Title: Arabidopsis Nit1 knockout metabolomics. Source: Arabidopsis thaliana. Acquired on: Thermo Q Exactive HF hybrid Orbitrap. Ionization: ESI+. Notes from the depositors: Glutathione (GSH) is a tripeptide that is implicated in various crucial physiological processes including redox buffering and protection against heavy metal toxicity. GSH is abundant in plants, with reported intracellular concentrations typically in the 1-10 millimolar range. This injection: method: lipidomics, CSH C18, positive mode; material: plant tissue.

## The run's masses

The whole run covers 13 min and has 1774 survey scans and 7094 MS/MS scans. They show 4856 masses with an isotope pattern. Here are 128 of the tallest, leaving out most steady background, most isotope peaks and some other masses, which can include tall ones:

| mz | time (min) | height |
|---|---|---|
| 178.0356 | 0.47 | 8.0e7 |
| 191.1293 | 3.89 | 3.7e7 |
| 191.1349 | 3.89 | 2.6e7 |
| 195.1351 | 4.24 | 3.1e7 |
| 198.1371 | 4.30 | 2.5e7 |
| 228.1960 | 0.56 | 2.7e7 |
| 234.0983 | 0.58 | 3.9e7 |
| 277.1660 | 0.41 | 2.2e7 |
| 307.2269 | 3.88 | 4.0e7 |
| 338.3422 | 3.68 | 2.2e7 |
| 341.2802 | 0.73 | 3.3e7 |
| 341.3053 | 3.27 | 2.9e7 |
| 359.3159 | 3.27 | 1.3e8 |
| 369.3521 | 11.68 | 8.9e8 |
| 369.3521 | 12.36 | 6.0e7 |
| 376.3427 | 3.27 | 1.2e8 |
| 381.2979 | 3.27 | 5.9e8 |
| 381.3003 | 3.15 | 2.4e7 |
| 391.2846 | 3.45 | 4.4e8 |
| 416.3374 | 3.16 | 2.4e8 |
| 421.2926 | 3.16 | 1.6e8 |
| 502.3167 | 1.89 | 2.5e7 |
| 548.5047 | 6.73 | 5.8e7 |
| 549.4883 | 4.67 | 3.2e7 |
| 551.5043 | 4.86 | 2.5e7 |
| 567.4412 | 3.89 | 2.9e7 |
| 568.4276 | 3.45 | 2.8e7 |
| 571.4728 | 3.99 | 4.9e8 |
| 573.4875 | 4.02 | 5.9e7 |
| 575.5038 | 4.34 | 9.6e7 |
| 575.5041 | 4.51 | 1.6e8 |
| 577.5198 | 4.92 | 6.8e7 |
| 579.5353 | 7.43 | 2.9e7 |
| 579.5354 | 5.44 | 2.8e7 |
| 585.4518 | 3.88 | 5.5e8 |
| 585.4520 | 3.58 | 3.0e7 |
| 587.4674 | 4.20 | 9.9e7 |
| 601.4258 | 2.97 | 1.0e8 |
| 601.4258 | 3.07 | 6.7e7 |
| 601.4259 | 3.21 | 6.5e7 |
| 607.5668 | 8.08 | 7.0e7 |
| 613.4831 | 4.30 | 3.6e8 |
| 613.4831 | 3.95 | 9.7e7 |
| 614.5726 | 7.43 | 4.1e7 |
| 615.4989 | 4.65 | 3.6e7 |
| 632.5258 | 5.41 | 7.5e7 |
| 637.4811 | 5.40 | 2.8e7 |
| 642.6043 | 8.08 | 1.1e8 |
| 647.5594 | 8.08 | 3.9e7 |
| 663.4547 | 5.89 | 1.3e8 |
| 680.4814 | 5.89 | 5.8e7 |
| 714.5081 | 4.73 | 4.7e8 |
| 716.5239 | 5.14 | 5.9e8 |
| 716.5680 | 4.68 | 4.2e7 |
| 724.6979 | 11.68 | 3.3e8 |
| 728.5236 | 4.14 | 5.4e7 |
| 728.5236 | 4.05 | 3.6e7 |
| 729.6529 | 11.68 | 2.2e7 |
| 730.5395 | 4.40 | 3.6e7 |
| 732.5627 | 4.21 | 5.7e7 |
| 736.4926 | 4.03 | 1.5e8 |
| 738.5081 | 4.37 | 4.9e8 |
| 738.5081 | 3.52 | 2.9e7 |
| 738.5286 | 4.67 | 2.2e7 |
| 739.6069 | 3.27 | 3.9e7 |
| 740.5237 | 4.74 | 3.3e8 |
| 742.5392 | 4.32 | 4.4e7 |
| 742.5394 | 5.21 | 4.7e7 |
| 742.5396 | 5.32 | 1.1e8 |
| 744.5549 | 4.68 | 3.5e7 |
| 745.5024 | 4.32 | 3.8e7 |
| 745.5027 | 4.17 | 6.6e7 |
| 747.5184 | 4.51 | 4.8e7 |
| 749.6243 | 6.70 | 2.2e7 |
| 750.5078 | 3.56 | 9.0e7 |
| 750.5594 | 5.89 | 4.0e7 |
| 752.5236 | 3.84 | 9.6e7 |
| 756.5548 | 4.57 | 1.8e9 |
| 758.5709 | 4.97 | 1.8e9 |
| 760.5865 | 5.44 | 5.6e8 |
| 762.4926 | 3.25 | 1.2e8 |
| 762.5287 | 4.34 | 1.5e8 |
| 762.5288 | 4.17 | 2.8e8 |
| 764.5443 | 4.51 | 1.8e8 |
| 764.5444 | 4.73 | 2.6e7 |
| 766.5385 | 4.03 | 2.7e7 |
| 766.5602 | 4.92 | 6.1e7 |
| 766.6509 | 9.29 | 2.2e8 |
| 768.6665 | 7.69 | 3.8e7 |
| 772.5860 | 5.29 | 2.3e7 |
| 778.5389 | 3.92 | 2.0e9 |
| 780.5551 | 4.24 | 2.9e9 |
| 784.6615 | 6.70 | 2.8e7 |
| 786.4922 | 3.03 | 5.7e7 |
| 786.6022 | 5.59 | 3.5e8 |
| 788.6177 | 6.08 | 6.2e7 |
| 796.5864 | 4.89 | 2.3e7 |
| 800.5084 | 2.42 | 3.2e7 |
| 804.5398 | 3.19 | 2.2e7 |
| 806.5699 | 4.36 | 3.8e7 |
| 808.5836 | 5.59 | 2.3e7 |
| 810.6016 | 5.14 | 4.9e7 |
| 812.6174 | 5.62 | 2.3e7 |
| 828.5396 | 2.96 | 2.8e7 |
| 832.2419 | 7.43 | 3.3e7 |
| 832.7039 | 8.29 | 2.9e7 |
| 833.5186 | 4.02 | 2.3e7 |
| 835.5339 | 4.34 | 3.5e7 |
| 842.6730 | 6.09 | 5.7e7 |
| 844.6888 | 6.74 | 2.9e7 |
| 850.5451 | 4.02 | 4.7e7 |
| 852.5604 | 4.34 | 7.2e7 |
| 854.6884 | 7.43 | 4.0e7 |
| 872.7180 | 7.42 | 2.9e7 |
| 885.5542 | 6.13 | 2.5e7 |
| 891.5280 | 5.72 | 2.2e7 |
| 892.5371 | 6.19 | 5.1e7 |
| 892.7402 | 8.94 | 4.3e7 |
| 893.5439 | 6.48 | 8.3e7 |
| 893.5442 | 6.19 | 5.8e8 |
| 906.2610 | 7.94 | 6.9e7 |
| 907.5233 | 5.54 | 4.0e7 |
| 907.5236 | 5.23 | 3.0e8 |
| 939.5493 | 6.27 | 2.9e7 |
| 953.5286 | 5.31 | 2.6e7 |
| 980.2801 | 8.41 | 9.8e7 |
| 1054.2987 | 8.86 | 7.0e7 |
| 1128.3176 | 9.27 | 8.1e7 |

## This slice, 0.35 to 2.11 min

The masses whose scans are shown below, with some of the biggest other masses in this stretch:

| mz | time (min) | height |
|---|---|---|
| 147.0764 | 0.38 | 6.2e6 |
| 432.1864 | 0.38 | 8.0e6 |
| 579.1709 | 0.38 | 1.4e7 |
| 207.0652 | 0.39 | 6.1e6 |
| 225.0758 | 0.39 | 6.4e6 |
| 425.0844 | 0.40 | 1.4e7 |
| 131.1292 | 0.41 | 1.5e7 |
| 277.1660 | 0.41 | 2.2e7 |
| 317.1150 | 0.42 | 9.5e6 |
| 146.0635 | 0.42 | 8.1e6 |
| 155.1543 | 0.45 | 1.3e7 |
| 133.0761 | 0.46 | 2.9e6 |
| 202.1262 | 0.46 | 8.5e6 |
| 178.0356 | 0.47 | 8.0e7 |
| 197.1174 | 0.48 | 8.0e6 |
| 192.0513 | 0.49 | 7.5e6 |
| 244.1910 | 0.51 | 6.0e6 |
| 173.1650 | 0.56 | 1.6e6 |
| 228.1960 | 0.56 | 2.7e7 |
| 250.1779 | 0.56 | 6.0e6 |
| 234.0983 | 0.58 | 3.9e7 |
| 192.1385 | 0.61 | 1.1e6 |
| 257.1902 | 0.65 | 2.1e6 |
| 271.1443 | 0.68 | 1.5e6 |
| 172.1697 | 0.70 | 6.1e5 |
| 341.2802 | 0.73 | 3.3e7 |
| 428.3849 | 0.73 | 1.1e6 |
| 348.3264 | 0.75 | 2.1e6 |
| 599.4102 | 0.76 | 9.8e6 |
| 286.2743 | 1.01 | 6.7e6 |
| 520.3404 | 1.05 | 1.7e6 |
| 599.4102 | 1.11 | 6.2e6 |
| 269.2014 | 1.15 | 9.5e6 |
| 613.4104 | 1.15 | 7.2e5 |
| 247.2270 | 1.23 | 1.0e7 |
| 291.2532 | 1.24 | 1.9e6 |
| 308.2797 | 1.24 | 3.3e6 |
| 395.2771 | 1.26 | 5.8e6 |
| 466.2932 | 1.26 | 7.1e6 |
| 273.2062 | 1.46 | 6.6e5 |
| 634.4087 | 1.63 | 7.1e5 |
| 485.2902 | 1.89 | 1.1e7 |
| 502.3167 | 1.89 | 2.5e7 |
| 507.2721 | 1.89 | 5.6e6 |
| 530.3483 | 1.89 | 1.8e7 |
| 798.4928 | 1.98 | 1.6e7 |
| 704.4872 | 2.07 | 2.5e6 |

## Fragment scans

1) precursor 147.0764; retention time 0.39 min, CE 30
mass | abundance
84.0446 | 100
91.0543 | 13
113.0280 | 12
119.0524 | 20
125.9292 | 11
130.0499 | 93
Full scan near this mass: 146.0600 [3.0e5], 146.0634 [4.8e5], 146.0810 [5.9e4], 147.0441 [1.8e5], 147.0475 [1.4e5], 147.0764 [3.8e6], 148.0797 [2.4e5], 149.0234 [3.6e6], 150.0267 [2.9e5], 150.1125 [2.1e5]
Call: The ion is C5H11N2O3+. Confidence 1.00.
Candidates for C5H10N2O3 [M+H]+, with the chance of each: Glutamine, NC(=O)CCC(N)C(=O)O 0.14; 2,3-diamino-4-oxopentanoic acid, CC(=O)C(N)C(N)C(=O)O 0.06; something else 0.80
Peak formulas, by exact mass: 84.0446 C4H6NO+; 130.0499 C5H8NO3+

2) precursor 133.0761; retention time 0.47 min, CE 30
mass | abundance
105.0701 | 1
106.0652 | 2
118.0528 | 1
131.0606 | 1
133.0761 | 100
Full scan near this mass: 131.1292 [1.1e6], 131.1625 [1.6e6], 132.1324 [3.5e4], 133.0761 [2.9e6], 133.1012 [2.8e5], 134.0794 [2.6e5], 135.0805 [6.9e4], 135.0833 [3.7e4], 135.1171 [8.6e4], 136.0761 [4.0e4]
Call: C8H9N2+; most likely C8H8N2 as [M+H]+. No structure assigned. Confidence 0.97.
Candidates for C8H8N2 [M+H]+, with the chance of each: 5-Methylbenzimidazole, Cc1ccc2nc[nH]c2c1 0.41; 7-methyl-5H-cyclopenta[d]pyrimidine, CC1=CCc2cncnc21 0.08; 2-methyl-1H-pyrrolo[3,2-c]pyridine, Cc1cc2cnccc2[nH]1 0.04; something else 0.47
Peak formulas, by exact mass: 106.0652 C7H8N+; 118.0528 C7H6N2+•; 133.0761 precursor

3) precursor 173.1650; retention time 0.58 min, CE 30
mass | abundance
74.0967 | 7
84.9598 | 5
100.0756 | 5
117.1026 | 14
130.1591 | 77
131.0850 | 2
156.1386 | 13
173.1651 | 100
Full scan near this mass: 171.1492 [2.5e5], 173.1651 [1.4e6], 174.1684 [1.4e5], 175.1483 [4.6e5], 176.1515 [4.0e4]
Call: C9H21N2O+; most likely C9H20N2O as [M+H]+. No structure assigned. Confidence 0.99. Class: Organic carbonic acids and derivatives.
Candidates for C9H20N2O [M+H]+, with the chance of each: 1,1-dibutylurea, CCCCN(CCCC)C(N)=O 0.46; something else 0.54
Peak formulas, by exact mass: 74.0967 C4H12N+; 100.0756 C5H10NO+; 117.1026 C5H13N2O+; 130.1591 C8H20N+; 156.1386 C9H18NO+; 173.1651 precursor

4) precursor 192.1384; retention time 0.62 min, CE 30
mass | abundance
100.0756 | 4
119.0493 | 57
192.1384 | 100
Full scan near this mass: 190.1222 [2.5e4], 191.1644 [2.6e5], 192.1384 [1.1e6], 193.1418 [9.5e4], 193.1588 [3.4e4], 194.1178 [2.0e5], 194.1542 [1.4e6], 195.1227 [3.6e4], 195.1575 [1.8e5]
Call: The ion is C12H18NO+. Confidence 1.00. Class: Benzene and substituted derivatives.
Peak formulas, by exact mass: 100.0756 C5H10NO+; 119.0493 C8H7O+; 192.1384 precursor

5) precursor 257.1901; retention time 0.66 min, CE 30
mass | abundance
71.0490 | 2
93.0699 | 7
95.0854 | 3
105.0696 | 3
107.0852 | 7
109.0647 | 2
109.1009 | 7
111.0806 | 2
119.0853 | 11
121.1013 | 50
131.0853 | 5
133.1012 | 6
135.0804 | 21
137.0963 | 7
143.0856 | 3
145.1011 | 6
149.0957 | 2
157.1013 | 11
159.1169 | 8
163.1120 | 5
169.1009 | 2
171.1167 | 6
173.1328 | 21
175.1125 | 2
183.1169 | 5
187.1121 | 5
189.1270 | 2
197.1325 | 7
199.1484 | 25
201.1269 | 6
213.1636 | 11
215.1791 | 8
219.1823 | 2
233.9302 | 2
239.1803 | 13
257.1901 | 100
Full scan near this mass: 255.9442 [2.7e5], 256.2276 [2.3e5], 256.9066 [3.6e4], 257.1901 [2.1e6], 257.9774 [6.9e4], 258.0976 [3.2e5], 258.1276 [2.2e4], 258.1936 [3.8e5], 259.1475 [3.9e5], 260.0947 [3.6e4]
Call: The ion is C18H25O+. Confidence 1.00. Class: Prenol lipids.
Peak formulas, by exact mass: 71.0490 C4H7O+; 93.0699 C7H9+; 95.0854 C7H11+; 105.0696 C8H9+; 107.0852 C8H11+; 109.1009 C8H13+; 111.0806 C7H11O+; 119.0853 C9H11+; 121.1013 C9H13+; 131.0853 C10H11+; 133.1012 C10H13+; 135.0804 C9H11O+; 137.0963 C9H13O+; 143.0856 C11H11+; 145.1011 C11H13+; 149.0957 C10H13O+; 157.1013 C12H13+; 159.1169 C12H15+; 163.1120 C11H15O+; 171.1167 C13H15+; 173.1328 C13H17+; 175.1125 C12H15O+; 183.1169 C14H15+; 187.1121 C13H15O+; 197.1325 C15H17+; 199.1484 C15H19+; 201.1269 C14H17O+; 213.1636 C16H21+; 215.1791 C16H23+; 239.1803 C18H23+; 257.1901 precursor

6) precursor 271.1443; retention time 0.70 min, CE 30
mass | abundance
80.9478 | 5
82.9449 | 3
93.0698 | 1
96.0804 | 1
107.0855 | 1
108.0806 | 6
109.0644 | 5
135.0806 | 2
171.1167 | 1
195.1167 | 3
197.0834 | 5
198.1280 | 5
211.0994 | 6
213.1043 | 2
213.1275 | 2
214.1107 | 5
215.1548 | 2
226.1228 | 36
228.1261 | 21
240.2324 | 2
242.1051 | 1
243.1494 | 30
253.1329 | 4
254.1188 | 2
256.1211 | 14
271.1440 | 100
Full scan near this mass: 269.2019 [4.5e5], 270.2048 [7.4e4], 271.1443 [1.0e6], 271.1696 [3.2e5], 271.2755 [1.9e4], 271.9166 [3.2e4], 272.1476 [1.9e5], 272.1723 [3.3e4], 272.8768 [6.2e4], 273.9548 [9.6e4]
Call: C16H19N2O2+; most likely C16H18N2O2 as [M+H]+. No structure assigned. Confidence 0.93.
Peak formulas, by exact mass: 107.0855 C8H11+; 108.0806 C7H10N+; 109.0644 C7H9O+; 135.0806 C9H11O+; 195.1167 C15H15+; 197.0834 C13H11NO+•; 198.1280 C14H16N+; 211.0994 C14H13NO+•; 213.1275 C15H17O+; 214.1107 C13H14N2O+•; 215.1548 C14H19N2+; 226.1228 C15H16NO+; 228.1261 C14H16N2O+•; 243.1494 C15H19N2O+; 253.1329 C16H17N2O+; 254.1188 C16H16NO2+; 256.1211 C15H16N2O2+•; 271.1440 precursor

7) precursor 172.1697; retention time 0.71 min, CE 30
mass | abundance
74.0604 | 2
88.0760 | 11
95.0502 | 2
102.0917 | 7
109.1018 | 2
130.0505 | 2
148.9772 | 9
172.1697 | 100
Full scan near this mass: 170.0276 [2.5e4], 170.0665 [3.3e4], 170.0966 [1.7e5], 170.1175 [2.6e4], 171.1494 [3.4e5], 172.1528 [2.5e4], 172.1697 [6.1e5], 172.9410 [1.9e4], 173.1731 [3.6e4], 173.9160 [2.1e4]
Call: C10H22NO+; most likely C10H21NO as [M+H]+. No structure assigned. Confidence 0.92.
Peak formulas, by exact mass: 74.0604 C3H8NO+; 88.0760 C4H10NO+; 102.0917 C5H12NO+; 109.1018 C8H13+; 172.1697 precursor

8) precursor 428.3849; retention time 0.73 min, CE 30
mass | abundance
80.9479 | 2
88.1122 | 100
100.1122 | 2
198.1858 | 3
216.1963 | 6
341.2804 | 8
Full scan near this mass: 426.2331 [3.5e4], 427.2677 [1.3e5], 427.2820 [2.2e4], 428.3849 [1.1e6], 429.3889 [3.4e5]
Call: Best formula C24H49N3O3 as [M+H]+; not identified further.
Peak formulas, by exact mass: 88.1122 C5H14N+; 216.1963 C12H26NO2+; 341.2804 C19H37N2O3+

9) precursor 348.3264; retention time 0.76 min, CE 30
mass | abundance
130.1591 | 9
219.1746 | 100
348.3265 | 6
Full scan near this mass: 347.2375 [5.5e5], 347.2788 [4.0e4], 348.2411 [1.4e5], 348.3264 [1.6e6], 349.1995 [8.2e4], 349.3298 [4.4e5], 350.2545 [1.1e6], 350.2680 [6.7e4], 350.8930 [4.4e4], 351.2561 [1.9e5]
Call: The ion is C23H42NO+. Confidence 0.99. Class: Benzene and substituted derivatives.
Peak formulas, by exact mass: 130.1591 C8H20N+; 219.1746 C15H23O+; 348.3265 precursor

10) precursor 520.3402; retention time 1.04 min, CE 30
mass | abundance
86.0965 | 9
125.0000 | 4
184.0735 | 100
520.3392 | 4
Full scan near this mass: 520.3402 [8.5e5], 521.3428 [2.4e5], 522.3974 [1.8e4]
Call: C26H51NO7P+; most likely C26H50NO7P as [M+H]+. No structure assigned. Confidence 0.92. Class: Glycerophospholipids.
Peak formulas, by exact mass: 86.0965 C5H12N+; 184.0735 C5H15NO4P+; 520.3392 precursor

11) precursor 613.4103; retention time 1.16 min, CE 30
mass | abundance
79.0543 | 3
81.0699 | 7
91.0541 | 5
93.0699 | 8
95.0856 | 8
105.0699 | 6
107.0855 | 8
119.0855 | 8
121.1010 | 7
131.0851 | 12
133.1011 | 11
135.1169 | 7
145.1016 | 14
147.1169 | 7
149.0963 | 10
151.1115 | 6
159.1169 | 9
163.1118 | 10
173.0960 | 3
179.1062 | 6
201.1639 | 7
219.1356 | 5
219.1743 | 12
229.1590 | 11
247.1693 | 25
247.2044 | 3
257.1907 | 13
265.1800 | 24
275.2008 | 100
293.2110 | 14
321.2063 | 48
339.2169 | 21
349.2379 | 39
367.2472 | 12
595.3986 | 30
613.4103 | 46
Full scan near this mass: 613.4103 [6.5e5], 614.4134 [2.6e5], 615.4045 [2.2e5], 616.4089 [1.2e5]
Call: The ion is C37H57O7+. Confidence 0.98.
Peak formulas, by exact mass: 81.0699 C6H9+; 91.0541 C7H7+; 93.0699 C7H9+; 95.0856 C7H11+; 105.0699 C8H9+; 107.0855 C8H11+; 119.0855 C9H11+; 121.1010 C9H13+; 131.0851 C10H11+; 133.1011 C10H13+; 135.1169 C10H15+; 145.1016 C11H13+; 147.1169 C11H15+; 149.0963 C10H13O+; 151.1115 C10H15O+; 159.1169 C12H15+; 163.1118 C11H15O+; 179.1062 C11H15O2+; 201.1639 C15H21+; 219.1743 C15H23O+; 229.1590 C16H21O+; 247.1693 C16H23O2+; 257.1907 C18H25O+; 265.1800 C16H25O3+; 275.2008 C18H27O2+; 293.2110 C18H29O3+; 321.2063 C19H29O4+; 339.2169 C19H31O5+; 349.2379 C21H33O4+; 595.3986 C37H55O6+; 613.4103 precursor

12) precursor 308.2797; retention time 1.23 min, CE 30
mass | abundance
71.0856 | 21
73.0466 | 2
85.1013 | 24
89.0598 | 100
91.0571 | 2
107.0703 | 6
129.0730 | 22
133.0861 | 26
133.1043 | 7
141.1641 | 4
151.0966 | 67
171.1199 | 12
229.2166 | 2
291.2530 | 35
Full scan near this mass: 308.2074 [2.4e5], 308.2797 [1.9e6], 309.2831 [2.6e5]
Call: [M+NH4]+ of C16H34O4; a weak lead is 2-[2-(2-decoxyethoxy)ethoxy]ethanol, CCCCCCCCCCOCCOCCOCCO or something close to it. Confidence 0.55. Class: Organooxygen compounds.
Peak formulas, by exact mass: 71.0856 C5H11+; 85.1013 C6H13+; 107.0703 C4H11O3+; 151.0966 C6H15O4+; 291.2530 C16H35O4+

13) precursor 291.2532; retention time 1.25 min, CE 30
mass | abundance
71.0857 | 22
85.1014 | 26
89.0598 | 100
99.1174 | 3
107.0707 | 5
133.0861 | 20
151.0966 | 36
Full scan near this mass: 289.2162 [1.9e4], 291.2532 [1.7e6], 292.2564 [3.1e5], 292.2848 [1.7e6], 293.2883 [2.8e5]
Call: Elutes with scan 12, and together they fit one molecule, C16H34O4, as [M+NH4]+ there and [M+H]+ here. The ion is then C16H35O4+.
Peak formulas, by exact mass: 71.0857 C5H11+; 85.1014 C6H13+; 107.0707 C4H11O3+; 151.0966 C6H15O4+

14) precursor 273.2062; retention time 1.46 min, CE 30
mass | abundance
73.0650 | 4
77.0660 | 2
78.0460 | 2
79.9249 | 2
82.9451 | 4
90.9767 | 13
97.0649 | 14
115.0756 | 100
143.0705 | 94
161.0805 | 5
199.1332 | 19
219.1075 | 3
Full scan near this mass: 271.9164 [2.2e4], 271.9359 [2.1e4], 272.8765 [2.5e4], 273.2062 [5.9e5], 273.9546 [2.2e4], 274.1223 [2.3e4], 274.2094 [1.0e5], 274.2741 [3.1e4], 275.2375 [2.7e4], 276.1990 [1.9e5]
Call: C15H29O4+; most likely C15H28O4 as [M+H]+. No structure assigned. Confidence 0.94. Class: Fatty Acyls.
Peak formulas, by exact mass: 97.0649 C6H9O+; 115.0756 C6H11O2+; 143.0705 C7H11O3+; 161.0805 C7H13O4+; 199.1332 C11H19O3+

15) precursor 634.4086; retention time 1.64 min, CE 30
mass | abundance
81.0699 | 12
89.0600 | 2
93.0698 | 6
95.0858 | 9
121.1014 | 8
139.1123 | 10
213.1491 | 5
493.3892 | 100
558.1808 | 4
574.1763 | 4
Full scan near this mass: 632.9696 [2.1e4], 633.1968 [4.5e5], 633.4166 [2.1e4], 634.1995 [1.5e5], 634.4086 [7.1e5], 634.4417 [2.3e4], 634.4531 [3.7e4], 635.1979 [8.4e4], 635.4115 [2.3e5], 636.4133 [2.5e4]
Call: The ion is C32H61NO9P+. Confidence 0.98. Class: Glycerophospholipids.
Peak formulas, by exact mass: 81.0699 C6H9+; 93.0698 C7H9+; 95.0858 C7H11+; 121.1014 C9H13+; 139.1123 C9H15O+; 213.1491 C12H21O3+; 493.3892 C30H53O5+

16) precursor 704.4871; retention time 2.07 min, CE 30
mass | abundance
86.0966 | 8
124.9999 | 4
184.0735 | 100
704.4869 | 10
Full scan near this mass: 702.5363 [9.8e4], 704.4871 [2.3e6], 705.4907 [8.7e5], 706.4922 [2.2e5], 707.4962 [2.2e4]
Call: Formula candidates: C37H71NO9P+, score 0.85. Top candidate: [M+H]+ of C37H70NO9P. Under C37H71NO9P+: fragments: 184.0735 C5H15NO4P+, 124.9999 C2H6O4P+, 86.0966 C5H12N+.

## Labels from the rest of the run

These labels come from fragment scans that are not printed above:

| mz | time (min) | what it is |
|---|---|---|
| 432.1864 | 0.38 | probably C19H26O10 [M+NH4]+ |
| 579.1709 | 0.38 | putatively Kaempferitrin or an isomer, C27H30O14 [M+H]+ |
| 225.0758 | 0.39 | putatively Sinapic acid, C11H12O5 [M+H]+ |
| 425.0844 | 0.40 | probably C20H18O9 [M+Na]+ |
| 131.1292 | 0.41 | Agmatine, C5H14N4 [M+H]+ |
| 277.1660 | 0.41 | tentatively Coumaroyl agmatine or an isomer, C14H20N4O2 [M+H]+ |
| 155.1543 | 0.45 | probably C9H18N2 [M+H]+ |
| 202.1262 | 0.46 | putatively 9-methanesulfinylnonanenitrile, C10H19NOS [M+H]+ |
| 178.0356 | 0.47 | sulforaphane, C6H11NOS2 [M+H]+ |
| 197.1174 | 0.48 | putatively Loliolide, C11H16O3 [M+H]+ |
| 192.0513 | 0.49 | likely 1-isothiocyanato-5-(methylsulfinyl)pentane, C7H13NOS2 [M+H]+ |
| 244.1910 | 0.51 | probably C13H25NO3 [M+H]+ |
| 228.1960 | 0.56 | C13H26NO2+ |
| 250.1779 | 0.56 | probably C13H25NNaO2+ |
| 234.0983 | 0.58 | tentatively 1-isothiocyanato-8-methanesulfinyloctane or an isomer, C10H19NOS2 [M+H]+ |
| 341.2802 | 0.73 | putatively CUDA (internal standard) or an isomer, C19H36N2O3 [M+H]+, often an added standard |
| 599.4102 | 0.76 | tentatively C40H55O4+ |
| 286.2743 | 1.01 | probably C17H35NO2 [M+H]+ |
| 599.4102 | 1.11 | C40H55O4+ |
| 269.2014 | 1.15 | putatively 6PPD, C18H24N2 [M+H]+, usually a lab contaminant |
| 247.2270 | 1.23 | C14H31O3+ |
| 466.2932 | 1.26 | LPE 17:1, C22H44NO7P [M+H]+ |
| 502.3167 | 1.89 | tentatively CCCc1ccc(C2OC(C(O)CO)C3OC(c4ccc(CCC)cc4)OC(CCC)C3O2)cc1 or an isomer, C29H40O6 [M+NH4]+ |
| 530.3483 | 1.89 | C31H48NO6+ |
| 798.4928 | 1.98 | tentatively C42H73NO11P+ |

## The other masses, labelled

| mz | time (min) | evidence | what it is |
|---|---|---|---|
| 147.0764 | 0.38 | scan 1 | C5H11N2O3+ |
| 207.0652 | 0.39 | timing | probably [M+H-H2O]+ of the molecule that gives 225.0758 (putatively Sinapic acid) |
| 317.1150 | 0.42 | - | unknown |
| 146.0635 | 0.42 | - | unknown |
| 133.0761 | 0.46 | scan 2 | probably C8H8N2 [M+H]+ |
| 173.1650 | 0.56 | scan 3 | probably C9H20N2O [M+H]+ |
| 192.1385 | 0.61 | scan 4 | C12H18NO+ |
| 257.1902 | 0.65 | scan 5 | C18H25O+ |
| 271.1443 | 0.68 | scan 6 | probably C16H18N2O2 [M+H]+ |
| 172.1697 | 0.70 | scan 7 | probably C10H21NO [M+H]+ |
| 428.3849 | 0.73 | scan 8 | probably C24H49N3O3 [M+H]+ |
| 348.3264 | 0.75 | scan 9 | C23H42NO+ |
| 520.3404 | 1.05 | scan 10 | probably C26H50NO7P [M+H]+ |
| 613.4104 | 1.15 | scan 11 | C37H57O7+ |
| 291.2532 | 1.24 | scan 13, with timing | probably [M+H]+ of the molecule that gives 308.2797 (tentatively 2-[2-(2-decoxyethoxy)ethoxy]ethanol or an isomer), usually a lab contaminant |
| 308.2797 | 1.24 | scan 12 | tentatively 2-[2-(2-decoxyethoxy)ethoxy]ethanol or an isomer, C16H34O4 [M+NH4]+, usually a lab contaminant |
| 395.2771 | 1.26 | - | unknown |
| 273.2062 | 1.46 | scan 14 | probably C15H28O4 [M+H]+ |
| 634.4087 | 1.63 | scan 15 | C32H61NO9P+ |
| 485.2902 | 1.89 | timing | probably [M+H]+ of the molecule that gives 502.3167 (C29H40O6) |
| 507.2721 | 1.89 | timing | probably [M+Na]+ of the molecule that gives 502.3167 (C29H40O6) |
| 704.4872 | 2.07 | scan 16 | unknown |

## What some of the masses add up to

- At 0.39 min, 2 masses probably come from one molecule, putatively Sinapic acid (C11H12O5): 225.0758 [M+H]+ and 207.0652 [M+H-H2O]+.
- At 1.24 min, 2 masses probably come from one molecule, tentatively 2-[2-(2-decoxyethoxy)ethoxy]ethanol or an isomer (C16H34O4), usually a lab contaminant: 308.2797 [M+NH4]+ and 291.2532 [M+H]+.
- At 1.89 min, 3 masses probably come from one molecule, tentatively CCCc1ccc(C2OC(C(O)CO)C3OC(c4ccc(CCC)cc4)OC(CCC)C3O2)cc1 or an isomer (C29H40O6): 502.3167 [M+NH4]+, 485.2902 [M+H]+ and 507.2721 [M+Na]+.